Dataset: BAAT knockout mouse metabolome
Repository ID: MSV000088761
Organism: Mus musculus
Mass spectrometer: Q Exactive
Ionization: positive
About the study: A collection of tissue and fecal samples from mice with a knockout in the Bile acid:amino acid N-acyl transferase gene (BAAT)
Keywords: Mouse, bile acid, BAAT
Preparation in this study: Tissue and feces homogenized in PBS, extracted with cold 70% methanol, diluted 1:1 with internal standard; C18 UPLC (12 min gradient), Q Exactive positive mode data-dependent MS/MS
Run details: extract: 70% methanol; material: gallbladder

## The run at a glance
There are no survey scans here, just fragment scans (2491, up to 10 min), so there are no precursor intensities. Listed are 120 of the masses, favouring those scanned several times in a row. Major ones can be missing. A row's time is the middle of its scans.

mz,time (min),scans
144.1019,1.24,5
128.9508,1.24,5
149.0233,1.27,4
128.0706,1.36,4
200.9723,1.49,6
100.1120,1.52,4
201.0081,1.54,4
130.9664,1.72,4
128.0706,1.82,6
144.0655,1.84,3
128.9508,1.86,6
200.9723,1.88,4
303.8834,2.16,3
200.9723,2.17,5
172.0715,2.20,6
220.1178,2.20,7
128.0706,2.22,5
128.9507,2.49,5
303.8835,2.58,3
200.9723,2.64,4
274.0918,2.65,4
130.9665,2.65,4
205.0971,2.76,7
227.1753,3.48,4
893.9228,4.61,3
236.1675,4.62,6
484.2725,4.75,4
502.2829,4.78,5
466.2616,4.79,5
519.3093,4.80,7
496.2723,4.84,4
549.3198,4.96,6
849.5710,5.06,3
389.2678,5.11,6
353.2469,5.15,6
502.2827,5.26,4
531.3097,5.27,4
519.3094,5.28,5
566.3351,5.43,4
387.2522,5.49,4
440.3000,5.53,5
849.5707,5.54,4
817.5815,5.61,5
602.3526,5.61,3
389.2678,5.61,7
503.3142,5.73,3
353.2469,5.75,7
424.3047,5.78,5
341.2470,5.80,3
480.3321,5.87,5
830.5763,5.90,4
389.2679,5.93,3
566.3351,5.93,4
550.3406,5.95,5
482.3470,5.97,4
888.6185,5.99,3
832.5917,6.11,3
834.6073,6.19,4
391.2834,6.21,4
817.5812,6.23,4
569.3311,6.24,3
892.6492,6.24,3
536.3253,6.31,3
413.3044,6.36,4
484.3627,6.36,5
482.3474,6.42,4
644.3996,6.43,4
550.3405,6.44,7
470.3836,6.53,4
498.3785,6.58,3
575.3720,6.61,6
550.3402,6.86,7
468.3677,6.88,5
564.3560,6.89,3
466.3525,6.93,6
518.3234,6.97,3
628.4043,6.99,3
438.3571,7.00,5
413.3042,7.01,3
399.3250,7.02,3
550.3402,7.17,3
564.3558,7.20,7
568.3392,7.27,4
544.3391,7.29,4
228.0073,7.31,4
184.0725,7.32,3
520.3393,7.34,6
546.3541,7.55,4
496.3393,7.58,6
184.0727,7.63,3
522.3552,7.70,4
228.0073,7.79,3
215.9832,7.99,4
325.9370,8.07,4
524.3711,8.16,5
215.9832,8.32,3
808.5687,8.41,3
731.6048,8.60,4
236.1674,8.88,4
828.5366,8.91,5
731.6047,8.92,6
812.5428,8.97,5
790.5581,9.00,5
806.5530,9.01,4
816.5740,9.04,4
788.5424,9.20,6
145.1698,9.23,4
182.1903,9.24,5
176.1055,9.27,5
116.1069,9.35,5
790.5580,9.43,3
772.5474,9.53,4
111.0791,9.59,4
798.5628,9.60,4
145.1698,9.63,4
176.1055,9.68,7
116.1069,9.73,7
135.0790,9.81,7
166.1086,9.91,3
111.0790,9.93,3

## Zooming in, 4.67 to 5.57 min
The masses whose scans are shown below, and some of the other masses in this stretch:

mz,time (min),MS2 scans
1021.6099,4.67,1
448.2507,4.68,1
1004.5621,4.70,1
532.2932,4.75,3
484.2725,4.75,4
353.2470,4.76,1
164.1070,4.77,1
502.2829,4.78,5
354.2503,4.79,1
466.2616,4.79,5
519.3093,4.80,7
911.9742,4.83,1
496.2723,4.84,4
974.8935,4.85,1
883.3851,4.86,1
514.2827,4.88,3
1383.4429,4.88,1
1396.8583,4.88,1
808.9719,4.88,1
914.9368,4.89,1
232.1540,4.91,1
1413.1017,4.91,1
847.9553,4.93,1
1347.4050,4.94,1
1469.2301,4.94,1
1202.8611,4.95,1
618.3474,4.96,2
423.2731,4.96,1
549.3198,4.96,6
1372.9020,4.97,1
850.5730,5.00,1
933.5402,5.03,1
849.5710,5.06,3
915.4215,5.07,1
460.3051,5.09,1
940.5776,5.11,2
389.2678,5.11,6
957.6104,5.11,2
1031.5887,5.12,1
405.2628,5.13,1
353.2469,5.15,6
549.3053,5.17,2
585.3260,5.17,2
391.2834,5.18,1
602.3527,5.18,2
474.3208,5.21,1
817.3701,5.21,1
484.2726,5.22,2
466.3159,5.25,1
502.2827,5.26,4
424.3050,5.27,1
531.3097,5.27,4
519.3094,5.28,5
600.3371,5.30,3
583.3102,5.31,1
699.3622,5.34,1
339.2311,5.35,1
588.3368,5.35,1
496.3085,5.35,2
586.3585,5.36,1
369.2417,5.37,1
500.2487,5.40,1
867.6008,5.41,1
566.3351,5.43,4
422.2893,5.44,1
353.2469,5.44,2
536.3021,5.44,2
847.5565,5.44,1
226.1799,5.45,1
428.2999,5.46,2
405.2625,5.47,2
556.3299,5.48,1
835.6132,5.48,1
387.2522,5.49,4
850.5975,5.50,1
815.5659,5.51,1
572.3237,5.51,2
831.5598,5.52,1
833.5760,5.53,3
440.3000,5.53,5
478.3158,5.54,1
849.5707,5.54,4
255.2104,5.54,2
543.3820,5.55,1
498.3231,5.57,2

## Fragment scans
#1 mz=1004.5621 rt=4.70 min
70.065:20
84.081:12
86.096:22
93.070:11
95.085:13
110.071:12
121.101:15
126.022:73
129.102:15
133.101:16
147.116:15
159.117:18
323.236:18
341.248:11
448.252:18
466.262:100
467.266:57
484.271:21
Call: Best ion formula, uncertain: C50H87N2O14S2+. The selected precursor is its M+1 isotope peak. (p = 0.84)

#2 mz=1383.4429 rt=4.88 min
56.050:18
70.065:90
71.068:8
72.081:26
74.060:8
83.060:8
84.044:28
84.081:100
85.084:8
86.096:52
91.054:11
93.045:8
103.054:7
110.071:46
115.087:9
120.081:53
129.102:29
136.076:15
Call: Small ions: 136.076 C8H10NO+, 129.102 C6H13N2O+, 120.081 C8H10N+, 115.087 C5H11N2O+, 110.071 C5H8N3+, 103.054 C8H7+, 93.045 C5H5N2+, 91.054 C7H7+, 86.096 C5H12N+, 84.081 C5H10N+, 84.044 C4H6NO+, 83.060 C4H7N2+, 74.060 C3H8NO+, 72.081 C4H10N+, 70.065 C4H8N+, 56.050 C3H6N+. Often a marker: 120.081 (phenylalanine immonium), 110.071 (histidine immonium), 86.096 (leucine or isoleucine immonium); isomers are possible.

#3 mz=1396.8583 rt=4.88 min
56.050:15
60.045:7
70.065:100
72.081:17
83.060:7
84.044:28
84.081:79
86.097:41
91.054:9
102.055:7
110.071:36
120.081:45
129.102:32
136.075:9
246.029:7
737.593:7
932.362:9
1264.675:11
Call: Small ions: 129.102 C6H13N2O+, 120.081 C8H10N+, 110.071 C5H8N3+, 102.055 C4H8NO2+, 91.054 C7H7+, 86.097 C5H12N+, 84.081 C5H10N+, 84.044 C4H6NO+, 83.060 C4H7N2+, 72.081 C4H10N+, 70.065 C4H8N+, 60.045 C2H6NO+, 56.050 C3H6N+. Often a marker: 120.081 (phenylalanine immonium), 110.071 (histidine immonium), 86.097 (leucine or isoleucine immonium); isomers are possible.

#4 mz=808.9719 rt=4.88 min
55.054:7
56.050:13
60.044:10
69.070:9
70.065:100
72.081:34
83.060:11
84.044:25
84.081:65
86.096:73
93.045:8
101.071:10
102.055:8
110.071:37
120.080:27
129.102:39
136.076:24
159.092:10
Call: Small ions: 159.092 C10H11N2+, 136.076 C8H10NO+, 129.102 C6H13N2O+, 120.080 C8H10N+, 110.071 C5H8N3+, 102.055 C4H8NO2+, 101.071 C4H9N2O+, 93.045 C5H5N2+, 86.096 C5H12N+, 84.081 C5H10N+, 84.044 C4H6NO+, 83.060 C4H7N2+, 72.081 C4H10N+, 70.065 C4H8N+, 69.070 C5H9+, 60.044 C2H6NO+, 56.050 C3H6N+, 55.054 C4H7+. Often a marker: 136.076 (tyrosine immonium), 120.080 (phenylalanine immonium), 110.071 (histidine immonium); isomers are possible.

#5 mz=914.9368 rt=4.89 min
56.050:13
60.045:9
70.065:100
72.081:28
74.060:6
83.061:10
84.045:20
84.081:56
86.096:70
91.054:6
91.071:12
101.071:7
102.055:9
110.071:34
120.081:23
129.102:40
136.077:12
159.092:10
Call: Small ions: 129.102 C6H13N2O+, 120.081 C8H10N+, 110.071 C5H8N3+, 102.055 C4H8NO2+, 101.071 C4H9N2O+, 91.054 C7H7+, 86.096 C5H12N+, 84.081 C5H10N+, 84.045 C4H6NO+, 83.061 C4H7N2+, 74.060 C3H8NO+, 72.081 C4H10N+, 70.065 C4H8N+, 60.045 C2H6NO+, 56.050 C3H6N+. Often a marker: 120.081 (phenylalanine immonium), 110.071 (histidine immonium), 86.096 (leucine or isoleucine immonium); isomers are possible.

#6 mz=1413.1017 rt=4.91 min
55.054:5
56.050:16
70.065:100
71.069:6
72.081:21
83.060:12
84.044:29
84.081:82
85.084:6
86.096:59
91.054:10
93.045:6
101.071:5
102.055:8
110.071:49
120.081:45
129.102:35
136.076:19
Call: Small ions: 136.076 C8H10NO+, 129.102 C6H13N2O+, 120.081 C8H10N+, 110.071 C5H8N3+, 102.055 C4H8NO2+, 101.071 C4H9N2O+, 93.045 C5H5N2+, 91.054 C7H7+, 86.096 C5H12N+, 84.081 C5H10N+, 84.044 C4H6NO+, 83.060 C4H7N2+, 72.081 C4H10N+, 70.065 C4H8N+, 56.050 C3H6N+, 55.054 C4H7+. Often a marker: 136.076 (tyrosine immonium), 120.081 (phenylalanine immonium), 110.071 (histidine immonium); isomers are possible.

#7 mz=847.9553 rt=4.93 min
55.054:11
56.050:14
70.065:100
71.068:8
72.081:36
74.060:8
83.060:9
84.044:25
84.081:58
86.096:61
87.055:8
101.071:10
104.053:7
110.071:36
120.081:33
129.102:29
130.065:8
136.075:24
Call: Small ions: 136.075 C8H10NO+, 130.065 C9H8N+, 129.102 C6H13N2O+, 120.081 C8H10N+, 110.071 C5H8N3+, 101.071 C4H9N2O+, 87.055 C3H7N2O+, 86.096 C5H12N+, 84.081 C5H10N+, 84.044 C4H6NO+, 83.060 C4H7N2+, 74.060 C3H8NO+, 72.081 C4H10N+, 70.065 C4H8N+, 56.050 C3H6N+, 55.054 C4H7+. Often a marker: 136.075 (tyrosine immonium), 120.081 (phenylalanine immonium), 110.071 (histidine immonium); isomers are possible.

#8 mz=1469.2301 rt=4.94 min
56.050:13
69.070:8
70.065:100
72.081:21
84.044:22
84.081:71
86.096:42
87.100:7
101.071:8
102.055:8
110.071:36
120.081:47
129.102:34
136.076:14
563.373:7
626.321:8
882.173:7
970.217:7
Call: Small ions: 136.076 C8H10NO+, 129.102 C6H13N2O+, 120.081 C8H10N+, 110.071 C5H8N3+, 102.055 C4H8NO2+, 101.071 C4H9N2O+, 86.096 C5H12N+, 84.081 C5H10N+, 84.044 C4H6NO+, 72.081 C4H10N+, 70.065 C4H8N+, 69.070 C5H9+, 56.050 C3H6N+. Often a marker: 120.081 (phenylalanine immonium), 110.071 (histidine immonium), 86.096 (leucine or isoleucine immonium); isomers are possible.

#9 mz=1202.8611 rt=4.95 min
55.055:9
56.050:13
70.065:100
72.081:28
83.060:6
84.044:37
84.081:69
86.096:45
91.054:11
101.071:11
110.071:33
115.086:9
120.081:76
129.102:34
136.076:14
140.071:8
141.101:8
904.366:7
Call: Small ions: 140.071 C7H10NO2+, 136.076 C8H10NO+, 129.102 C6H13N2O+, 120.081 C8H10N+, 115.086 C5H11N2O+, 110.071 C5H8N3+, 101.071 C4H9N2O+, 91.054 C7H7+, 86.096 C5H12N+, 84.081 C5H10N+, 84.044 C4H6NO+, 83.060 C4H7N2+, 72.081 C4H10N+, 70.065 C4H8N+, 56.050 C3H6N+, 55.055 C4H7+. Often a marker: 120.081 (phenylalanine immonium), 110.071 (histidine immonium), 86.096 (leucine or isoleucine immonium); isomers are possible.

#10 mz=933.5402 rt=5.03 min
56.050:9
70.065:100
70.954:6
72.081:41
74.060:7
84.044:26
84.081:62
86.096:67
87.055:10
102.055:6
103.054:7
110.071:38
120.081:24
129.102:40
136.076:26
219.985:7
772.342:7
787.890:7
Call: Small ions: 136.076 C8H10NO+, 129.102 C6H13N2O+, 120.081 C8H10N+, 110.071 C5H8N3+, 103.054 C8H7+, 102.055 C4H8NO2+, 87.055 C3H7N2O+, 86.096 C5H12N+, 84.081 C5H10N+, 84.044 C4H6NO+, 74.060 C3H8NO+, 72.081 C4H10N+, 70.065 C4H8N+, 56.050 C3H6N+. Often a marker: 136.076 (tyrosine immonium), 120.081 (phenylalanine immonium), 110.071 (histidine immonium); isomers are possible.

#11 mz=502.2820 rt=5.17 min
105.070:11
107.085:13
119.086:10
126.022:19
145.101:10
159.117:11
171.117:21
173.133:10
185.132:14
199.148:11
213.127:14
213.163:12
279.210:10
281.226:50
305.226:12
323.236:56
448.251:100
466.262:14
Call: C25H43NO7S, [M+H]+: CC(CC(=O)NCCS(=O)(=O)O)C1CCC2C3C(O)CC4CC(O)CCC4(C)C3CC(O)C12C or an isomer (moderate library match).
Peak assignments:
- m/z 119.086 C9H11+
- m/z 126.022 C2H8NO3S+
- m/z 145.101 C11H13+
- m/z 159.117 C12H15+
- m/z 171.117 C13H15+
- m/z 173.133 C13H17+
- m/z 185.132 C14H17+
- m/z 199.148 C15H19+
- m/z 213.127 C15H17O+
- m/z 213.163 C16H21+
- m/z 305.226 C23H29+
- m/z 323.236 C23H31O+
- m/z 448.251 C25H38NO4S+
- m/z 466.262 C25H40NO5S+

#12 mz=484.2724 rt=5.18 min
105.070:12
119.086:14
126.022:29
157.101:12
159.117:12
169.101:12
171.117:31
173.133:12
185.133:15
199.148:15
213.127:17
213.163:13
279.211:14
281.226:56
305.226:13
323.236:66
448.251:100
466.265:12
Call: Appears at about the same time as scan 11, and the two masses fit one molecule, C25H43NO7S, as [M+H]+ there and [M+H-H2O]+ here. The ion is then C25H42NO6S+.
Peak assignments:
- m/z 105.070 C8H9+
- m/z 119.086 C9H11+
- m/z 126.022 C2H8NO3S+
- m/z 157.101 C12H13+
- m/z 159.117 C12H15+
- m/z 169.101 C13H13+
- m/z 171.117 C13H15+
- m/z 173.133 C13H17+
- m/z 185.133 C14H17+
- m/z 199.148 C15H19+
- m/z 213.127 C15H17O+
- m/z 213.163 C16H21+
- m/z 281.226 C21H29+
- m/z 305.226 C23H29+
- m/z 323.236 C23H31O+
- m/z 448.251 C25H38NO4S+

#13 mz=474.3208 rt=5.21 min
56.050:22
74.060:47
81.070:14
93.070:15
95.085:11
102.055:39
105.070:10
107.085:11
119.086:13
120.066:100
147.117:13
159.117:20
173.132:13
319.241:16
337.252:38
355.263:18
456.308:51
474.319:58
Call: Likely formula C28H47NO7 ([M+H-2H2O]+, ion C28H44NO5+). (p = 0.88). Likely class: Steroids and steroid derivatives.
Peak assignments:
- m/z 56.050 C3H6N+
- m/z 74.060 C3H8NO+
- m/z 81.070 C6H9+
- m/z 93.070 C7H9+
- m/z 95.085 C7H11+
- m/z 102.055 C4H8NO2+
- m/z 105.070 C8H9+
- m/z 107.085 C8H11+
- m/z 119.086 C9H11+
- m/z 120.066 C4H10NO3+
- m/z 147.117 C11H15+
- m/z 159.117 C12H15+
- m/z 173.132 C13H17+
- m/z 337.252 C24H33O+
- m/z 355.263 C24H35O2+
- m/z 474.319 C28H44NO5+ precursor
Structure candidates, most likely first:
- Thr-bMCA, CC(O)C(NC(=O)CCC(C)C1CCC2C3C(O)C(O)C4CC(O)CCC4(C)C3CCC12C)C(=O)O as [M+H-2H2O]+ (in silico) (18%)
- 7-oxothreoninolithocholic acid, CC(O)C(NC(=O)CCC(C)C1CCC2C3C(=O)CC4CC(O)CCC4(C)C3CCC12C)C(=O)O as [M+H-H2O]+ (5%)
- none of these (77%)

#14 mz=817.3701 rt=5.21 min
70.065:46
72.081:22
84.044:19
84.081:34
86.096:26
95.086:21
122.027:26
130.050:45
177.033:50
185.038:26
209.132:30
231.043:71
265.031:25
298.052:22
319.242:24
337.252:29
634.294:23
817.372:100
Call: Small ions: 130.050 C5H8NO3+, 95.086 C7H11+, 86.096 C5H12N+, 84.081 C5H10N+, 84.044 C4H6NO+, 72.081 C4H10N+, 70.065 C4H8N+. Often a marker: 86.096 (leucine or isoleucine immonium), 84.081 (lysine or pipecolate immonium), 84.044 (glutamate or glutamine fragment); isomers are possible.

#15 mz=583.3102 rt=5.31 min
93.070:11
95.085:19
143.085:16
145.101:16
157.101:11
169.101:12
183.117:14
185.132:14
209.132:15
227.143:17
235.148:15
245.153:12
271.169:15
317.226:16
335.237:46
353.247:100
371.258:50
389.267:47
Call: Likely formula C30H46O11 ([M+H]+, ion C30H47O11+). (p = 0.82). Likely class: Steroids and steroid derivatives.
Peak assignments:
- m/z 93.070 C7H9+
- m/z 95.085 C7H11+
- m/z 143.085 C11H11+
- m/z 145.101 C11H13+
- m/z 157.101 C12H13+
- m/z 169.101 C13H13+
- m/z 183.117 C14H15+
- m/z 185.132 C14H17+
- m/z 209.132 C16H17+
- m/z 227.143 C16H19O+
- m/z 235.148 C18H19+
- m/z 245.153 C16H21O2+
- m/z 271.169 C18H23O2+
- m/z 317.226 C24H29+
- m/z 353.247 C24H33O2+
- m/z 371.258 C24H35O3+
- m/z 389.267 C24H37O4+

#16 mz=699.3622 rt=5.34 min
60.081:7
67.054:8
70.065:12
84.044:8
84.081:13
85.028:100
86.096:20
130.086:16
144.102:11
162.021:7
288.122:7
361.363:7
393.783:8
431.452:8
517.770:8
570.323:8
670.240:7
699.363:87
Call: Small ions: 144.102 C7H14NO2+, 130.086 C6H12NO2+, 86.096 C5H12N+, 85.028 C4H5O2+, 84.081 C5H10N+, 84.044 C4H6NO+, 70.065 C4H8N+, 67.054 C5H7+, 60.081 C3H10N+. Often a marker: 86.096 (leucine or isoleucine immonium), 85.028 (the acylcarnitine marker); isomers are possible.

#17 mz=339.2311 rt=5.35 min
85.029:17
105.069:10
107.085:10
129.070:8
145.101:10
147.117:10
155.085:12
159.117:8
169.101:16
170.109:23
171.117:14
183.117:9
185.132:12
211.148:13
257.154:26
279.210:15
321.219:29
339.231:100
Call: Ion formula C23H31O2+; adduct and structure open. (p = 0.99).
Peak assignments:
- m/z 85.029 C4H5O2+
- m/z 105.069 C8H9+
- m/z 107.085 C8H11+
- m/z 129.070 C10H9+
- m/z 145.101 C11H13+
- m/z 147.117 C11H15+
- m/z 155.085 C12H11+
- m/z 159.117 C12H15+
- m/z 169.101 C13H13+
- m/z 170.109 C13H14+•
- m/z 171.117 C13H15+
- m/z 183.117 C14H15+
- m/z 185.132 C14H17+
- m/z 211.148 C16H19+
- m/z 257.154 C17H21O2+
- m/z 279.210 C21H27+
- m/z 339.231 C23H31O2+ precursor

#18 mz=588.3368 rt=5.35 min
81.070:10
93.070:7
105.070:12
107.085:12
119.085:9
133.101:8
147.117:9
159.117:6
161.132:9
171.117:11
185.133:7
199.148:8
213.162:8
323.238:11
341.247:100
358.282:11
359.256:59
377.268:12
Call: Likely formula C29H46O11 ([M+NH4]+, ion C29H50NO11+). (p = 0.97).
Peak assignments:
- m/z 81.070 C6H9+
- m/z 93.070 C7H9+
- m/z 105.070 C8H9+
- m/z 107.085 C8H11+
- m/z 119.085 C9H11+
- m/z 133.101 C10H13+
- m/z 147.117 C11H15+
- m/z 159.117 C12H15+
- m/z 161.132 C12H17+
- m/z 171.117 C13H15+
- m/z 185.133 C14H17+
- m/z 199.148 C15H19+
- m/z 323.238 C23H31O+
- m/z 359.256 C23H35O3+
- m/z 377.268 C23H37O4+

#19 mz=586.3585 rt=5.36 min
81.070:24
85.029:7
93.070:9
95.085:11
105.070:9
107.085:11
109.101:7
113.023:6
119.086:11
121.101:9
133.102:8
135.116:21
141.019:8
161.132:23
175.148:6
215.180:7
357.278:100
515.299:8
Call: Tentatively chenodeoxycholoyl-24-O-(beta-glucuronate), CC(CCC(=O)OC1OC(C(=O)O)C(O)C(O)C1O)C1CCC2C3C(O)CC4CC(O)CCC4(C)C3CCC12C or a related isomer (C30H48O10, [M+NH4]+). (p = 0.52). Likely class: Steroids and steroid derivatives.
Peak assignments:
- m/z 81.070 C6H9+
- m/z 85.029 C4H5O2+
- m/z 93.070 C7H9+
- m/z 95.085 C7H11+
- m/z 105.070 C8H9+
- m/z 107.085 C8H11+
- m/z 109.101 C8H13+
- m/z 113.023 C5H5O3+
- m/z 119.086 C9H11+
- m/z 121.101 C9H13+
- m/z 133.102 C10H13+
- m/z 135.116 C10H15+
- m/z 141.019 C6H5O4+
- m/z 161.132 C12H17+
- m/z 175.148 C13H19+
- m/z 357.278 C24H37O2+
- m/z 515.299 C30H43O7+
Structure candidates for C30H48O10 [M+NH4]+, most likely first:
- chenodeoxycholoyl-24-O-(beta-glucuronate), CC(CCC(=O)OC1OC(C(=O)O)C(O)C(O)C1O)C1CCC2C3C(O)CC4CC(O)CCC4(C)C3CCC12C (12%)
- hyodeoxycholate 6-O-(beta-glucuronate), CC(CCC(=O)O)C1CCC2C3CC(OC4OC(C(=O)O)C(O)C(O)C4O)C4CC(O)CCC4(C)C3CCC12C (12%)
- hyodeoxycholoyl-24-O-(beta-glucuronate), CC(CCC(=O)OC1OC(C(=O)O)C(O)C(O)C1O)C1CCC2C3CC(O)C4CC(O)CCC4(C)C3CCC12C (8%)
- deoxycholoyl-24-O-(beta-glucuronate), CC(CCC(=O)OC1OC(C(=O)O)C(O)C(O)C1O)C1CCC2C3CCC4CC(O)CCC4(C)C3CC(O)C12C (8%)
- CC(CCC(=O)O)C1CCC2C3C(O)CC4CC(OC5OC(C(=O)O)C(O)C(O)C5O)CCC4(C)C3CCC12C (6%)
- none of these (54%)

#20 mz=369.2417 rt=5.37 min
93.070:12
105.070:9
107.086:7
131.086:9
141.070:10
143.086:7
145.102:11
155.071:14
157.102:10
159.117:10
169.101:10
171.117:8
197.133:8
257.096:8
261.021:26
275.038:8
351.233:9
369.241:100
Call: Best ion formula, uncertain: C24H33O3+. (p = 0.80).
Peak assignments:
- m/z 93.070 C7H9+
- m/z 105.070 C8H9+
- m/z 107.086 C8H11+
- m/z 131.086 C10H11+
- m/z 141.070 C11H9+
- m/z 143.086 C11H11+
- m/z 145.102 C11H13+
- m/z 155.071 C8H11O3+
- m/z 157.102 C12H13+
- m/z 159.117 C12H15+
- m/z 169.101 C13H13+
- m/z 171.117 C13H15+
- m/z 197.133 C15H17+
- m/z 369.241 C24H33O3+ precursor

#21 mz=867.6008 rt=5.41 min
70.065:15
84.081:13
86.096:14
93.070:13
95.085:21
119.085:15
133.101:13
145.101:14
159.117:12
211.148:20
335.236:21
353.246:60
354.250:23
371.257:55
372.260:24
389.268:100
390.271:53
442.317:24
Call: Small ions: 159.117 C12H15+, 145.101 C11H13+, 133.101 C10H13+, 119.085 C9H11+, 95.085 C7H11+, 93.070 C7H9+, 86.096 C5H12N+, 84.081 C5H10N+, 70.065 C4H8N+. Often a marker: 70.065 (proline immonium); isomers are possible.

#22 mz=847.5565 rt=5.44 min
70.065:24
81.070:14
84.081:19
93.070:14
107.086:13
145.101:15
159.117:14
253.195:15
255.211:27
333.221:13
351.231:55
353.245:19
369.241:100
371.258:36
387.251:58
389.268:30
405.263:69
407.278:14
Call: Likely formula C22H37N3O5 ([2M+H]+, ion C44H75N6O10+). This ion alone may not settle the call. (p = 0.71).
Peak assignments:
- m/z 70.065 C4H8N+
- m/z 81.070 C6H9+
- m/z 84.081 C5H10N+
- m/z 93.070 C7H9+
- m/z 107.086 C8H11+
- m/z 145.101 C11H13+
- m/z 159.117 C12H15+
- m/z 253.195 C19H25+
- m/z 255.211 C19H27+
- m/z 333.221 C24H29O+
- m/z 351.231 C24H31O2+
- m/z 353.245 C20H29N6+
- m/z 369.241 C24H33O3+
- m/z 371.258 C24H35O3+
- m/z 389.268 C24H37O4+
- m/z 405.263 C24H37O5+
- m/z 407.278 C24H39O5+

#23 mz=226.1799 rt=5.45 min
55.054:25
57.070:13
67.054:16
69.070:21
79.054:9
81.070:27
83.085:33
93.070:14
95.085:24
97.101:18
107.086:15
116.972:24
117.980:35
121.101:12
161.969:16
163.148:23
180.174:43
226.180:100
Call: Best ion formula, uncertain: C13H24NO2+. (p = 0.81).
Peak assignments:
- m/z 55.054 C4H7+
- m/z 57.070 C4H9+
- m/z 67.054 C5H7+
- m/z 69.070 C5H9+
- m/z 79.054 C6H7+
- m/z 81.070 C6H9+
- m/z 83.085 C6H11+
- m/z 93.070 C7H9+
- m/z 95.085 C7H11+
- m/z 97.101 C7H13+
- m/z 107.086 C8H11+
- m/z 121.101 C9H13+
- m/z 163.148 C12H19+
- m/z 180.174 C12H22N+
- m/z 226.180 C13H24NO2+ precursor
Structure candidates for C13H25NO3 [M+H-H2O]+, most likely first:
- 13-amino-13-oxotridecanoic acid, NC(=O)CCCCCCCCCCCC(=O)O (in silico) (11%)
- none of these (89%)

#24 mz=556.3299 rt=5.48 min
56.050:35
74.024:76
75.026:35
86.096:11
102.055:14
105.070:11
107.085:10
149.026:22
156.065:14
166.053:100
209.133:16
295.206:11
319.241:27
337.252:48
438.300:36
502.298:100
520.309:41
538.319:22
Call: Likely formula C29H49NO7S ([M+H]+, ion C29H50NO7S+). (p = 0.96). Likely class: Steroids and steroid derivatives.
Peak assignments:
- m/z 56.050 C3H6N+
- m/z 74.024 C2H4NO2+
- m/z 86.096 C5H12N+
- m/z 102.055 C4H8NO2+
- m/z 105.070 C8H9+
- m/z 107.085 C8H11+
- m/z 149.026 C5H9O3S+
- m/z 156.065 C7H10NO3+
- m/z 166.053 C5H12NO3S+
- m/z 209.133 C16H17+
- m/z 295.206 C21H27O+
- m/z 438.300 C28H40NO3+
- m/z 502.298 C29H44NO4S+
- m/z 520.309 C29H46NO5S+
- m/z 538.319 C29H48NO6S+
Structure candidates for C29H49NO7S [M+H]+, most likely first:
- CC(CCC(=O)NC(CCS(C)=O)C(=O)O)C1CCC2C3C(O)CC4CC(O)CCC4(C)C3CC(O)C12C (in silico) (17%)
- CC(CCC(=O)NC(CCS(C)=O)C(=O)O)C1CCC2C3C(O)C(O)C4CC(O)CCC4(C)C3CCC12C (in silico) (4%)
- none of these (79%)

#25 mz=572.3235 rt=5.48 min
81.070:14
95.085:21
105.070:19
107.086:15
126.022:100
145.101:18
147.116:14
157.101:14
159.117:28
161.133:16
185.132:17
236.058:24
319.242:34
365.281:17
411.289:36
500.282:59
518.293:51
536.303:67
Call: Best ion formula, uncertain: C29H50NO8S+. (p = 0.69). Likely class: Steroids and steroid derivatives.
Peak assignments:
- m/z 81.070 C6H9+
- m/z 95.085 C7H11+
- m/z 105.070 C8H9+
- m/z 107.086 C8H11+
- m/z 126.022 C2H8NO3S+
- m/z 145.101 C11H13+
- m/z 147.116 C11H15+
- m/z 157.101 C12H13+
- m/z 159.117 C12H15+
- m/z 161.133 C12H17+
- m/z 185.132 C14H17+
- m/z 236.058 C8H14NO5S+
- m/z 411.289 C27H39O3+
- m/z 500.282 C29H42NO4S+
- m/z 518.293 C29H44NO5S+
- m/z 536.303 C29H46NO6S+

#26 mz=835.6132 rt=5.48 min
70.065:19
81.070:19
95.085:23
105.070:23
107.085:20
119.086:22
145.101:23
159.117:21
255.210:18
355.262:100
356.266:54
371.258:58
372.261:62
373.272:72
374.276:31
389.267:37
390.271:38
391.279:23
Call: Small ions: 159.117 C12H15+, 145.101 C11H13+, 119.086 C9H11+, 107.085 C8H11+, 105.070 C8H9+, 95.085 C7H11+, 81.070 C6H9+, 70.065 C4H8N+. Often a marker: 70.065 (proline immonium); isomers are possible.

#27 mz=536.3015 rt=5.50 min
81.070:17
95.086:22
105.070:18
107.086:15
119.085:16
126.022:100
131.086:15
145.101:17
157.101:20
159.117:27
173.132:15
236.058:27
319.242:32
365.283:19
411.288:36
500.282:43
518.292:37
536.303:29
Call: Likely formula C27H47NO6S ([M+Na]+, ion C27H47NNaO6S+). This ion alone may not settle the call. (p = 0.74).
Peak assignments:
- m/z 81.070 C6H9+
- m/z 95.086 C7H11+
- m/z 105.070 C8H9+
- m/z 107.086 C8H11+
- m/z 119.085 C9H11+
- m/z 126.022 C2H8NO3S+
- m/z 131.086 C10H11+
- m/z 145.101 C11H13+
- m/z 157.101 C12H13+
- m/z 159.117 C12H15+
- m/z 173.132 C13H17+
- m/z 236.058 C8H14NO5S+
- m/z 365.283 C26H37O+
- m/z 411.288 C25H40NaO3+
- m/z 518.292 C27H45NNaO5S+
- m/z 536.303 C27H47NNaO6S+ precursor

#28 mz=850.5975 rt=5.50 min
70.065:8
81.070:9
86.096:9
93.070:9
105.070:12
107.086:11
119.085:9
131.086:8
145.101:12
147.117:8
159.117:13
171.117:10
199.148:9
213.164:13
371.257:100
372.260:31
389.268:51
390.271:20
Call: Small ions: 171.117 C13H15+, 159.117 C12H15+, 147.117 C11H15+, 145.101 C11H13+, 131.086 C10H11+, 119.085 C9H11+, 107.086 C8H11+, 105.070 C8H9+, 93.070 C7H9+, 86.096 C5H12N+, 81.070 C6H9+, 70.065 C4H8N+.

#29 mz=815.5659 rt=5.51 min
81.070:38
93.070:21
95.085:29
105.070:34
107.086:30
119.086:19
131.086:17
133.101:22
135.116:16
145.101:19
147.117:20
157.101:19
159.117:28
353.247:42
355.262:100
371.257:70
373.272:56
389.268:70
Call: Small ions: 159.117 C12H15+, 157.101 C12H13+, 147.117 C11H15+, 145.101 C11H13+, 135.116 C10H15+, 133.101 C10H13+, 131.086 C10H11+, 119.086 C9H11+, 107.086 C8H11+, 105.070 C8H9+, 95.085 C7H11+, 93.070 C7H9+, 81.070 C6H9+.

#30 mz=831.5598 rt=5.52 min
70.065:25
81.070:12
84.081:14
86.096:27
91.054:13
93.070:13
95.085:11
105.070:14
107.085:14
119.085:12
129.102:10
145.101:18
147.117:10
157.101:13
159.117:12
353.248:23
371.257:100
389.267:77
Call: Small ions: 159.117 C12H15+, 157.101 C12H13+, 147.117 C11H15+, 145.101 C11H13+, 129.102 C6H13N2O+, 119.085 C9H11+, 107.085 C8H11+, 105.070 C8H9+, 95.085 C7H11+, 93.070 C7H9+, 91.054 C7H7+, 86.096 C5H12N+, 84.081 C5H10N+, 81.070 C6H9+, 70.065 C4H8N+. Often a marker: 86.096 (leucine or isoleucine immonium), 70.065 (proline immonium); isomers are possible.

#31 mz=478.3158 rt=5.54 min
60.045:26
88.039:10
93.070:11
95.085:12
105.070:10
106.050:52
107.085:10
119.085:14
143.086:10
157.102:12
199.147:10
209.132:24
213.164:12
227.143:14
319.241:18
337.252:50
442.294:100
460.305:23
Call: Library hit: Ser-CA; C27H45NO7; [M+H-H2O]+; C1CC2C3C(O)CC4CC(O)CCC4(C)C3CC(O)C2(C)C1C(C)CCC(=O)NC(CO)C(=O)O. Belongs to Lipids and lipid-like molecules / Steroids and steroid derivatives.
Peak assignments:
- m/z 88.039 C3H6NO2+
- m/z 95.085 C7H11+
- m/z 105.070 C8H9+
- m/z 106.050 C3H8NO3+
- m/z 107.085 C8H11+
- m/z 119.085 C9H11+
- m/z 157.102 C12H13+
- m/z 199.147 C15H19+
- m/z 209.132 C16H17+
- m/z 213.164 C16H21+
- m/z 227.143 C16H19O+
- m/z 319.241 C24H31+
- m/z 337.252 C24H33O+
- m/z 442.294 C27H40NO4+
- m/z 460.305 C27H42NO5+

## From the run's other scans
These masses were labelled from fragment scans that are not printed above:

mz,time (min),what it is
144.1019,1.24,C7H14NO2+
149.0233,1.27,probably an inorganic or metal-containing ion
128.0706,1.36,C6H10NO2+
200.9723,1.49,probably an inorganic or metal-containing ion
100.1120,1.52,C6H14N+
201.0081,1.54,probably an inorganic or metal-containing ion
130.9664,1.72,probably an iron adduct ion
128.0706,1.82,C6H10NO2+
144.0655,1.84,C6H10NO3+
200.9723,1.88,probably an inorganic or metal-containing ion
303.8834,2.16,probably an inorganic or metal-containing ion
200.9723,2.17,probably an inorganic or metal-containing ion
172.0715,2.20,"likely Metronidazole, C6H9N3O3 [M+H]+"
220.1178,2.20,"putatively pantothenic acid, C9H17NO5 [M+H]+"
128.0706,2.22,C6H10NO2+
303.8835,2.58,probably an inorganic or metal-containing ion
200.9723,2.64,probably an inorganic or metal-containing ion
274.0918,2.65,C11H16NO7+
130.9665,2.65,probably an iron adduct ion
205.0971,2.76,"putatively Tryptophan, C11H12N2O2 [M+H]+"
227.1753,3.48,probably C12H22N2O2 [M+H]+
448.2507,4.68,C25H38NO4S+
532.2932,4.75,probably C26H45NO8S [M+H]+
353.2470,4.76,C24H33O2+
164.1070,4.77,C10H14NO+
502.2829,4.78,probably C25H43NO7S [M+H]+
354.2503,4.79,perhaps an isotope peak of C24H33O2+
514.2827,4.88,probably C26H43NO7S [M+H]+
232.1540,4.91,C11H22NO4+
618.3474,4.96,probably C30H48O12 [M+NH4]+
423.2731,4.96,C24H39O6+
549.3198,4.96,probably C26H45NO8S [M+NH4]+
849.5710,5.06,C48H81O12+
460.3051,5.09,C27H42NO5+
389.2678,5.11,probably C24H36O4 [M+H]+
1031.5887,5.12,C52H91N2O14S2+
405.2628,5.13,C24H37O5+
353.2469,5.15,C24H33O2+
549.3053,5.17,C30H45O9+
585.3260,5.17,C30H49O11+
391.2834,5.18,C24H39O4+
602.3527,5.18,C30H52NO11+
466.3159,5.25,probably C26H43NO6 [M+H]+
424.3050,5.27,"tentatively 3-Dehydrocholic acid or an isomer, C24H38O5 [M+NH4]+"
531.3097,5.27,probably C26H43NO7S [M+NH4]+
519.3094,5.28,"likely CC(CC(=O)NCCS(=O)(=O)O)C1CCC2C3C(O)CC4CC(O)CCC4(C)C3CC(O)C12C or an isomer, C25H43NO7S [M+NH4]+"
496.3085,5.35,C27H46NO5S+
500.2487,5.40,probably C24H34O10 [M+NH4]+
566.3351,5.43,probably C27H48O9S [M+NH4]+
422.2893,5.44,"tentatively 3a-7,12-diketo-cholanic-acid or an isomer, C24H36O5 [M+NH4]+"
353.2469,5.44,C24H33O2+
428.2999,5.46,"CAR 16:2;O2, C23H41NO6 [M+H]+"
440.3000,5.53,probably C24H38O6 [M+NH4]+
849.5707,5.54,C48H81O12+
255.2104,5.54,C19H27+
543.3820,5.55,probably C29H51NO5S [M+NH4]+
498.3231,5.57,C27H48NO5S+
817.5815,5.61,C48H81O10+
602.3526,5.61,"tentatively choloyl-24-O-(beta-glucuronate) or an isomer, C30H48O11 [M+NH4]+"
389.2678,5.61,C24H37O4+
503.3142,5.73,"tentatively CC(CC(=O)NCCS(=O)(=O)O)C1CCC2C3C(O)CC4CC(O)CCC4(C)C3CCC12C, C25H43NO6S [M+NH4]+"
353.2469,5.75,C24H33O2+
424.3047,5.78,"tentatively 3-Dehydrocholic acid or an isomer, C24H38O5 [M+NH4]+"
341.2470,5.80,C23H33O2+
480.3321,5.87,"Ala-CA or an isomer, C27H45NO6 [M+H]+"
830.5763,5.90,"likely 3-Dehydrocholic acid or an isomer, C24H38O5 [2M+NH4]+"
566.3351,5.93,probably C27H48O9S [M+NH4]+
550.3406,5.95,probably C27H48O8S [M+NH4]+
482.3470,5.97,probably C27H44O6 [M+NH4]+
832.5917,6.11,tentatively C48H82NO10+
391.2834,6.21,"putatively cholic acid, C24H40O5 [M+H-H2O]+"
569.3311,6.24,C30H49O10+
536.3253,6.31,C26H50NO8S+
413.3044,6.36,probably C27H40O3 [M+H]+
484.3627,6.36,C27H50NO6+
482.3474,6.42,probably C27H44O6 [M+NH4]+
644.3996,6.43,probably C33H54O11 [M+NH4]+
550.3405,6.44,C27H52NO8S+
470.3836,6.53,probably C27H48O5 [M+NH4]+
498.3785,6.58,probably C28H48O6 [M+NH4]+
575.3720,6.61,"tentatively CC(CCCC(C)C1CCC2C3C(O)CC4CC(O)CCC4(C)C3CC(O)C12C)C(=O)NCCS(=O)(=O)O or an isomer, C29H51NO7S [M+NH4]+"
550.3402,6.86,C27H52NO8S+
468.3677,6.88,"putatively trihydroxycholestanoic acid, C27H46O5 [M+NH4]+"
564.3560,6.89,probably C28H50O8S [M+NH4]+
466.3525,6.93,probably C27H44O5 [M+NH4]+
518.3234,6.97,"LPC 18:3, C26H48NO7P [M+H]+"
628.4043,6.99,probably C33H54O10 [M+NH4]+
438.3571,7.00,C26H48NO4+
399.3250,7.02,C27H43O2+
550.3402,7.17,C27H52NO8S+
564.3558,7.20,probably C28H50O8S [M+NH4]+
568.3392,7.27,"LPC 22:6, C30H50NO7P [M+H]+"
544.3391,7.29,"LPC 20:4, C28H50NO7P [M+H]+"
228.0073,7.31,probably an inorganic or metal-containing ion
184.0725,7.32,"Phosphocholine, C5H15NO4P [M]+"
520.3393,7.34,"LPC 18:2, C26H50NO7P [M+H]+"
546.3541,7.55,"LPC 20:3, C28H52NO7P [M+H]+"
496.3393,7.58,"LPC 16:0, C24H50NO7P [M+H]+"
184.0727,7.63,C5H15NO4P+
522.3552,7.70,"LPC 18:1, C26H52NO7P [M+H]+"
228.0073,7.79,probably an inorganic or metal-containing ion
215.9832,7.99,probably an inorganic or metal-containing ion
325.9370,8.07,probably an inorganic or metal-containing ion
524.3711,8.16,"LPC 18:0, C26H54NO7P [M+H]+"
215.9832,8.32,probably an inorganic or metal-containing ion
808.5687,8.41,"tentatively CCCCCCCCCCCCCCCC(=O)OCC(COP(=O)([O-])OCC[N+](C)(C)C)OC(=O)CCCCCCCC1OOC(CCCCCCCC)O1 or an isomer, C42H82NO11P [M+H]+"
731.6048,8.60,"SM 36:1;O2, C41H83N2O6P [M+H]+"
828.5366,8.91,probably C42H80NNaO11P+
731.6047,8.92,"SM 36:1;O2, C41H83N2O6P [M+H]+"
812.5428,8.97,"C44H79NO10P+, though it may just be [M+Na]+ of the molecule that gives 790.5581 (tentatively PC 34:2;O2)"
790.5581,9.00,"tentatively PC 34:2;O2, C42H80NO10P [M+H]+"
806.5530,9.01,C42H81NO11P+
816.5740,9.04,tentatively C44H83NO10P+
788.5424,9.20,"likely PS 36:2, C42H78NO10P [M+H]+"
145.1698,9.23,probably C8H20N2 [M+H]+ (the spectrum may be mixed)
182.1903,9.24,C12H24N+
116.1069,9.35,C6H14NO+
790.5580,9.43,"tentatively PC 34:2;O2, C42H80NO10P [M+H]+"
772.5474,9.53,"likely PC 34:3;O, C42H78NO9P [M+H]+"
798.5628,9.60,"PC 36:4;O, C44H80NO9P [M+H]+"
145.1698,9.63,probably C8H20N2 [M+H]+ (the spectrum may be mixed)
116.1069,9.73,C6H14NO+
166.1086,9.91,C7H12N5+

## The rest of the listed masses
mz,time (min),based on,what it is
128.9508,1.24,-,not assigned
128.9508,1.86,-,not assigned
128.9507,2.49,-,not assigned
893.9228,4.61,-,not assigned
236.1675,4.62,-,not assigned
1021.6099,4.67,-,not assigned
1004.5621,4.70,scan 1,perhaps an isotope peak of C50H87N2O14S2+
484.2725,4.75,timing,probably [M+H-H2O]+ of the molecule that gives 502.2829 (C25H43NO7S)
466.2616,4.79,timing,probably [M+H-2H2O]+ of the molecule that gives 502.2829 (C25H43NO7S)
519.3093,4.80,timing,probably [M+NH4]+ of the molecule that gives 502.2829 (C25H43NO7S)
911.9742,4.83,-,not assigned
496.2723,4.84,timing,probably [M+H-H2O]+ of the molecule that gives 514.2827 (C26H43NO7S)
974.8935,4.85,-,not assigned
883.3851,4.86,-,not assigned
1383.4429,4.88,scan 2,not assigned
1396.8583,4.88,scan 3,not assigned
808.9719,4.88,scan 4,not assigned
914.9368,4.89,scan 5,not assigned
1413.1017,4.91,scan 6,not assigned
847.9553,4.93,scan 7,not assigned
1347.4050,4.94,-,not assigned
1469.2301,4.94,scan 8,not assigned
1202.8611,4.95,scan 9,not assigned
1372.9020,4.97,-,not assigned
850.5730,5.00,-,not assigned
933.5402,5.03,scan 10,not assigned
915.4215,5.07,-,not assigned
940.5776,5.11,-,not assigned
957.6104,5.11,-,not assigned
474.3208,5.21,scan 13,probably C28H47NO7 [M+H-2H2O]+
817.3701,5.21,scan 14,not assigned
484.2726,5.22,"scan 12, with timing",probably [M+H-H2O]+ of the molecule that gives 519.3094 (C25H43NO7S)
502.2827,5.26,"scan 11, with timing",probably [M+H]+ of the molecule that gives 519.3094 (C25H43NO7S)
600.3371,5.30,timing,probably [M+NH4]+ of the molecule that gives 583.3102 (C30H46O11)
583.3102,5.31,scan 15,probably C30H46O11 [M+H]+
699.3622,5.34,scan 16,not assigned
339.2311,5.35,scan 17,C23H31O2+
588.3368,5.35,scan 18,probably C29H46O11 [M+NH4]+
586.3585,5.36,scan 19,"tentatively chenodeoxycholoyl-24-O-(beta-glucuronate) or an isomer, C30H48O10 [M+NH4]+"
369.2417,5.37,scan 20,tentatively C24H33O3+
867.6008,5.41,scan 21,not assigned
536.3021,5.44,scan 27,probably C27H47NO6S [M+Na]+
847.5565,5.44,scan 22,probably C22H37N3O5 [2M+H]+
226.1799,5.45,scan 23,tentatively C13H24NO2+
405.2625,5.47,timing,"probably [M+H]+ of the molecule that gives 422.2893 (tentatively 3a-7,12-diketo-cholanic-acid or an isomer)"
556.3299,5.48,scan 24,probably C29H49NO7S [M+H]+
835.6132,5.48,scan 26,not assigned
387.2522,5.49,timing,"probably [M+H-H2O]+ of the molecule that gives 422.2893 (tentatively 3a-7,12-diketo-cholanic-acid or an isomer)"
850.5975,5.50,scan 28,not assigned
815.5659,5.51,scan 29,not assigned
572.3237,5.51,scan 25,tentatively C29H50NO8S+
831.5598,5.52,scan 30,not assigned
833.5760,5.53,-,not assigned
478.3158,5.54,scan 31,"putatively Ser-CA, C27H45NO7 [M+H-H2O]+"
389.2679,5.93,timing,probably [M+H-H2O]+ of the molecule that gives 830.5763 (likely 3-Dehydrocholic acid or an isomer)
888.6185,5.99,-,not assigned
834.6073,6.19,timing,probably [2M+NH4]+ of the molecule that gives 391.2834 (putatively cholic acid)
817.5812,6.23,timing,probably [2M+H]+ of the molecule that gives 391.2834 (putatively cholic acid)
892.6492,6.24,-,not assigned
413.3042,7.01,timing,probably [M+H-2H2O]+ of the molecule that gives 466.3525 (C27H44O5)
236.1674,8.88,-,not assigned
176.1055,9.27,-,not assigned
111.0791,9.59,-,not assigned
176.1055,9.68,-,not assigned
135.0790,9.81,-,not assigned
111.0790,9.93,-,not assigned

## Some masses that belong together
- At 4.78 min, 4 masses probably come from one molecule, C25H43NO7S: 502.2829 [M+H]+, 519.3093 [M+NH4]+, 484.2725 [M+H-H2O]+ and 466.2616 [M+H-2H2O]+.
- At 4.88 min, 2 masses probably come from one molecule, C26H43NO7S: 514.2827 [M+H]+ and 496.2723 [M+H-H2O]+.
- At 5.28 min, 3 masses probably come from one molecule, likely CC(CC(=O)NCCS(=O)(=O)O)C1CCC2C3C(O)CC4CC(O)CCC4(C)C3CC(O)C12C or an isomer (C25H43NO7S): 519.3094 [M+NH4]+, 502.2827 [M+H]+ and 484.2726 [M+H-H2O]+.
- At 5.31 min, 2 masses probably come from one molecule, C30H46O11: 583.3102 [M+H]+ and 600.3371 [M+NH4]+.
- At 5.44 min, 3 masses probably come from one molecule, tentatively 3a-7,12-diketo-cholanic-acid or an isomer (C24H36O5): 422.2893 [M+NH4]+, 405.2625 [M+H]+ and 387.2522 [M+H-H2O]+.
- At 5.90 min, 2 masses probably come from one molecule, likely 3-Dehydrocholic acid or an isomer (C24H38O5): 830.5763 [2M+NH4]+ and 389.2679 [M+H-H2O]+.
- At 6.21 min, 3 masses probably come from one molecule, putatively cholic acid (C24H40O5): 391.2834 [M+H-H2O]+, 817.5812 [2M+H]+ and 834.6073 [2M+NH4]+.
- At 6.93 min, 2 masses probably come from one molecule, C27H44O5: 466.3525 [M+NH4]+ and 413.3042 [M+H-2H2O]+.